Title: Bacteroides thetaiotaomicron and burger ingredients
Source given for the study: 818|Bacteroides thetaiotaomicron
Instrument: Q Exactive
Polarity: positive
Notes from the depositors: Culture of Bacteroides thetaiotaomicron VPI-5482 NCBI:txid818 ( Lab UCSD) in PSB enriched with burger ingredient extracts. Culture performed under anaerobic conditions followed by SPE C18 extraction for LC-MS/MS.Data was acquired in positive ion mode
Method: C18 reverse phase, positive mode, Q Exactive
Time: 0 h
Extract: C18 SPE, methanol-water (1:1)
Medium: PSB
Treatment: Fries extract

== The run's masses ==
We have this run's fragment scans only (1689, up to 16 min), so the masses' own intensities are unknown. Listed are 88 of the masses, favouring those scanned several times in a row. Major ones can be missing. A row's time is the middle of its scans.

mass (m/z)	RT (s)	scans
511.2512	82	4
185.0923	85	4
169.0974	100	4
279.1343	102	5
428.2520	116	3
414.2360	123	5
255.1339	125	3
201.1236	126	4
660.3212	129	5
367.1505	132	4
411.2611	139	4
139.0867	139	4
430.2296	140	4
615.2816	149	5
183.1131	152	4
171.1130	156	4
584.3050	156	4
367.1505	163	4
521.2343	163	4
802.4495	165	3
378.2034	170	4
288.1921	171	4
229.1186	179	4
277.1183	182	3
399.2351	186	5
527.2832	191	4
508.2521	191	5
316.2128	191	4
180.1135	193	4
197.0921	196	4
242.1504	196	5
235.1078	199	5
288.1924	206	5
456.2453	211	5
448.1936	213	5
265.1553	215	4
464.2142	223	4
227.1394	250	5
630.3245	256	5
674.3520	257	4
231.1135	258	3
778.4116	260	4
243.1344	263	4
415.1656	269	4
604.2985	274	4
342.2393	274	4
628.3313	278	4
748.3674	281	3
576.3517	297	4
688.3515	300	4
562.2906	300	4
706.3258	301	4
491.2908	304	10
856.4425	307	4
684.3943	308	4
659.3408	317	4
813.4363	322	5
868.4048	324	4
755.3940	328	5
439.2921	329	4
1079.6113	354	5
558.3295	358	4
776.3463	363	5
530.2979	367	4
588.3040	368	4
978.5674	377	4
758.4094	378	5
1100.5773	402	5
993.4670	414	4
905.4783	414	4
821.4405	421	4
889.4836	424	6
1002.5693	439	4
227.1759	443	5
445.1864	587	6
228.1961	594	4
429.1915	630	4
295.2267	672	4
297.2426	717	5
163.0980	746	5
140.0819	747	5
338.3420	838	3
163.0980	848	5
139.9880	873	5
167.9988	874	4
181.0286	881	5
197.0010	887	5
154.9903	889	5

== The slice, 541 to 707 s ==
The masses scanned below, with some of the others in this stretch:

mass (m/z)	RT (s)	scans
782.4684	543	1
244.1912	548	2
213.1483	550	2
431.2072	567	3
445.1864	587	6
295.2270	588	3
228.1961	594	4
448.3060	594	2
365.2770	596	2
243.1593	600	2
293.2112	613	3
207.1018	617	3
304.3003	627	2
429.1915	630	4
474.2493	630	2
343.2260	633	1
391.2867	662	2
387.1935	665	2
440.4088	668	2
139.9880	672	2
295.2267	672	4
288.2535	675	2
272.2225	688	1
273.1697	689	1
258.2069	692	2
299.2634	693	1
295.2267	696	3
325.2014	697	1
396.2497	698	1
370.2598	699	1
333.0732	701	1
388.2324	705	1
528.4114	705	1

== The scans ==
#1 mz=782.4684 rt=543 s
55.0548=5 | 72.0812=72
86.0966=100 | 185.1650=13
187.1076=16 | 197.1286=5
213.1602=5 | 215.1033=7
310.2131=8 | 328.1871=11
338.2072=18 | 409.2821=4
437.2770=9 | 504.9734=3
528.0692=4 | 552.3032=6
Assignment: Small ions: 86.0966 C5H12N+, 72.0812 C4H10N+. Often a marker: 86.0966 (leucine or isoleucine immonium); isomers are possible.

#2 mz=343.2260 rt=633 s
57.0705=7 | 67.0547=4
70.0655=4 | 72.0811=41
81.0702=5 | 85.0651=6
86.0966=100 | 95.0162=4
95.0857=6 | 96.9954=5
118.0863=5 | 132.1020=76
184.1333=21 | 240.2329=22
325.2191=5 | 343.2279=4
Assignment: Small ions: 132.1020 C6H14NO2+, 95.0857 C7H11+, 86.0966 C5H12N+, 85.0651 C5H9O+, 81.0702 C6H9+, 72.0811 C4H10N+, 57.0705 C4H9+. Often a marker: 86.0966 (leucine or isoleucine immonium); isomers are possible.

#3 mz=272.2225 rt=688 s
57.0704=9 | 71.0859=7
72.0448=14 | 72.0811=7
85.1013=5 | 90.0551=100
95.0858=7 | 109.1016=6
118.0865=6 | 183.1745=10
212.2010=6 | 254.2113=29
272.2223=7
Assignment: Likely 3-(dodecanoylamino)propanoic acid, CCCCCCCCCCCC(=O)NCCC(=O)O or a close isomer (C15H29NO3, [M+H]+). Confidence 0.71.
Peaks:
- 57.0704 = C4H9+
- 71.0859 = C5H11+
- 72.0448 = C3H6NO+
- 72.0811 = C4H10N+
- 85.1013 = C6H13+
- 90.0551 = C3H8NO2+
- 95.0858 = C7H11+
- 109.1016 = C8H13+
- 118.0865 = C5H12NO2+
- 183.1745 = C12H23O+
- 212.2010 = C13H26NO+
- 254.2113 = C15H28NO2+
- 272.2223 = C15H30NO3+ (precursor)

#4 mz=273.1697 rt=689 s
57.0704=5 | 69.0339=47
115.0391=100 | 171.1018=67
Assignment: Tentatively dibutyl oxolane-2,5-dicarboxylate, CCCCOC(=O)C1CCC(C(=O)OCCCC)O1 (C14H24O5, [M+H]+). Confidence 0.55.
Peaks:
- 57.0704 = C4H9+
- 69.0339 = C4H5O+
- 115.0391 = C5H7O3+
- 171.1018 = C9H15O3+
Chance of each structure for C14H24O5 [M+H]+:
- dibutyl oxolane-2,5-dicarboxylate, CCCCOC(=O)C1CCC(C(=O)OCCCC)O1 0.55
- bis(2-methylpropyl) oxolane-2,5-dicarboxylate, CC(C)COC(=O)C1CCC(C(=O)OCC(C)C)O1 0.06
- none of these 0.39

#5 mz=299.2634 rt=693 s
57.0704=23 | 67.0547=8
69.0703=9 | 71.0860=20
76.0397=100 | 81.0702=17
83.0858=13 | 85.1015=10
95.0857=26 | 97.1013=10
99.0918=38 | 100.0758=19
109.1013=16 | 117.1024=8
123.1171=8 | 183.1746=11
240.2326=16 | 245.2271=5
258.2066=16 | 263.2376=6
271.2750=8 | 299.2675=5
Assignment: Small ions: 99.0918 C5H11N2+, 97.1013 C7H13+, 95.0857 C7H11+, 85.1015 C6H13+, 83.0858 C6H11+, 81.0702 C6H9+, 76.0397 C2H6NO2+, 71.0860 C5H11+, 69.0703 C5H9+, 67.0547 C5H7+, 57.0704 C4H9+.

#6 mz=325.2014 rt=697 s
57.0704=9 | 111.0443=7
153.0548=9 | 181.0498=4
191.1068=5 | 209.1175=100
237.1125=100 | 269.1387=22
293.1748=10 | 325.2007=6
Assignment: Likely formula C18H28O5 ([M+H]+, ion C18H29O5+). Confidence 0.84.
Peaks:
- 57.0704 = C4H9+
- 111.0443 = C6H7O2+
- 153.0548 = C8H9O3+
- 181.0498 = C9H9O4+
- 191.1068 = C12H15O2+
- 209.1175 = C12H17O3+
- 237.1125 = C13H17O4+
- 269.1387 = C14H21O5+
- 293.1748 = C17H25O4+
- 325.2007 = C18H29O5+ (precursor)

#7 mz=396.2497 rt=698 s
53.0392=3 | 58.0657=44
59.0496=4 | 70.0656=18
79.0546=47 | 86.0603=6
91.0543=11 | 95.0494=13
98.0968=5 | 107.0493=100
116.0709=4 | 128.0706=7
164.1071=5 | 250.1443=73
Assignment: Candidate ion formulas, none certain: C20H34N3O5+ 0.75. If right, neutral C20H33N3O5, [M+H]+. Assuming C20H34N3O5+: fragment formulas: 250.1443 C14H20NO3+, 164.1071 C10H14NO+, 128.0706 C6H10NO2+, 107.0493 C7H7O+, 98.0968 C6H12N+, 95.0494 C6H7O+, 91.0543 C7H7+, 86.0603 C4H8NO+, 79.0546 C6H7+, 70.0656 C4H8N+, 58.0657 C3H8N+.

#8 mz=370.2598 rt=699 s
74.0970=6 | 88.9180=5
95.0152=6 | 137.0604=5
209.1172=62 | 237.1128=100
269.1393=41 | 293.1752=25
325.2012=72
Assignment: Ion formula probably C20H36NO5+. Confidence 0.60.
Peaks:
- 137.0604 = C8H9O2+
- 209.1172 = C12H17O3+
- 269.1393 = C14H21O5+
- 293.1752 = C17H25O4+
- 325.2012 = C18H29O5+

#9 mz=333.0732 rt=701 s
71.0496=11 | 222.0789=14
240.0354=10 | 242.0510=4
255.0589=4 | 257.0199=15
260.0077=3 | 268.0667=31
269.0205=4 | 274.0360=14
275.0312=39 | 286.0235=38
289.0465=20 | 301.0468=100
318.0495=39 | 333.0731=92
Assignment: Ion formula probably C16H17N2O2S2+. Confidence 0.67.
Peaks:
- 71.0496 = C4H7O+
- 222.0789 = C14H10N2O+•
- 257.0199 = C13H9N2S2+
- 268.0667 = C15H12N2OS+•
- 274.0360 = C14H12NOS2+
- 275.0312 = C13H11N2OS2+
- 286.0235 = C14H10N2OS2+•
- 289.0465 = C14H13N2OS2+
- 301.0468 = C15H13N2OS2+
- 318.0495 = C15H14N2O2S2+•
- 333.0731 = C16H17N2O2S2+ (precursor)

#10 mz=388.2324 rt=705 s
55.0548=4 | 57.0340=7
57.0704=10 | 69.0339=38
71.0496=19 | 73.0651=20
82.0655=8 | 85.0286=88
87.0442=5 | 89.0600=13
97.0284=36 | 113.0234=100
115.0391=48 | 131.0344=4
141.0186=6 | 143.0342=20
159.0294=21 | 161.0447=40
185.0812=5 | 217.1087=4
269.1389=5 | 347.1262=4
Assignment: Candidate ion formulas, none certain: C19H34NO7+ 0.56. Assuming C19H34NO7+: assigned product ions: 269.1389 C14H21O5+, 185.0812 C9H13O4+, 161.0447 C6H9O5+, 159.0294 C6H7O5+, 143.0342 C6H7O4+, 141.0186 C6H5O4+, 131.0344 C5H7O4+, 115.0391 C5H7O3+, 113.0234 C5H5O3+, 97.0284 C5H5O2+, 89.0600 C4H9O2+, 87.0442 C4H7O2+, 85.0286 C4H5O2+, 73.0651 C4H9O+, 71.0496 C4H7O+, 69.0339 C4H5O+, 57.0704 C4H9+, 57.0340 C3H5O+, 55.0548 C4H7+.

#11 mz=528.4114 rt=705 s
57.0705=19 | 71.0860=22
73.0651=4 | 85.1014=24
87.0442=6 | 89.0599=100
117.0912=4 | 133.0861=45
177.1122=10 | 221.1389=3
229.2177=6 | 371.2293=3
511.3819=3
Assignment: Likely CCCCCCCCCCOCCOCCOCCOCCOCCOCCOCCOCCO or a close isomer (C26H54O9, [M+NH4]+). Confidence 0.71.
Peaks:
- 57.0705 = C4H9+
- 71.0860 = C5H11+
- 73.0651 = C4H9O+
- 85.1014 = C6H13+
- 87.0442 = C4H7O2+
- 89.0599 = C4H9O2+
- 117.0912 = C6H13O2+
- 133.0861 = C6H13O3+
- 177.1122 = C8H17O4+

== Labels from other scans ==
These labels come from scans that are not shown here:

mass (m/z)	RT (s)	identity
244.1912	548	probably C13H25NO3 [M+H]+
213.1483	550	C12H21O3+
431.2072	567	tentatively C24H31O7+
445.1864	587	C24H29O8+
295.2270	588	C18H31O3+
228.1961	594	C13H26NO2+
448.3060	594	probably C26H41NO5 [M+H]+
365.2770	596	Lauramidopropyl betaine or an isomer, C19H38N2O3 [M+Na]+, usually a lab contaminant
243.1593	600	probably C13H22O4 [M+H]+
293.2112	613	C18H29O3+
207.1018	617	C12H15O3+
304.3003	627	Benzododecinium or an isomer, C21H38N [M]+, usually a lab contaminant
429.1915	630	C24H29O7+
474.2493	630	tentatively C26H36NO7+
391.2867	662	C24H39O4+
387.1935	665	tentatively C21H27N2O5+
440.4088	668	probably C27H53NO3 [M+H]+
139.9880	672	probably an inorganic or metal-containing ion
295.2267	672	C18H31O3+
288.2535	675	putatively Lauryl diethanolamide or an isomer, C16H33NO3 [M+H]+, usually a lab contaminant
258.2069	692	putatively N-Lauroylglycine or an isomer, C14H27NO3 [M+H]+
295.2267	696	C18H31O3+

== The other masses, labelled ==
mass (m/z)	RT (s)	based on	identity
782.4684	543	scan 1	unknown
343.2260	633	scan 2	unknown
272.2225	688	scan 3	likely 3-(dodecanoylamino)propanoic acid or an isomer, C15H29NO3 [M+H]+
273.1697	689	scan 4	tentatively dibutyl oxolane-2,5-dicarboxylate, C14H24O5 [M+H]+
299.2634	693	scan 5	unknown
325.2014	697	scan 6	probably C18H28O5 [M+H]+
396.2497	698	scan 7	unknown
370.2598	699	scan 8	tentatively C20H36NO5+
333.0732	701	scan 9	tentatively C16H17N2O2S2+
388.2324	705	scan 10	unknown
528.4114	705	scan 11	likely CCCCCCCCCCOCCOCCOCCOCCOCCOCCOCCOCCO or an isomer, C26H54O9 [M+NH4]+, usually a lab contaminant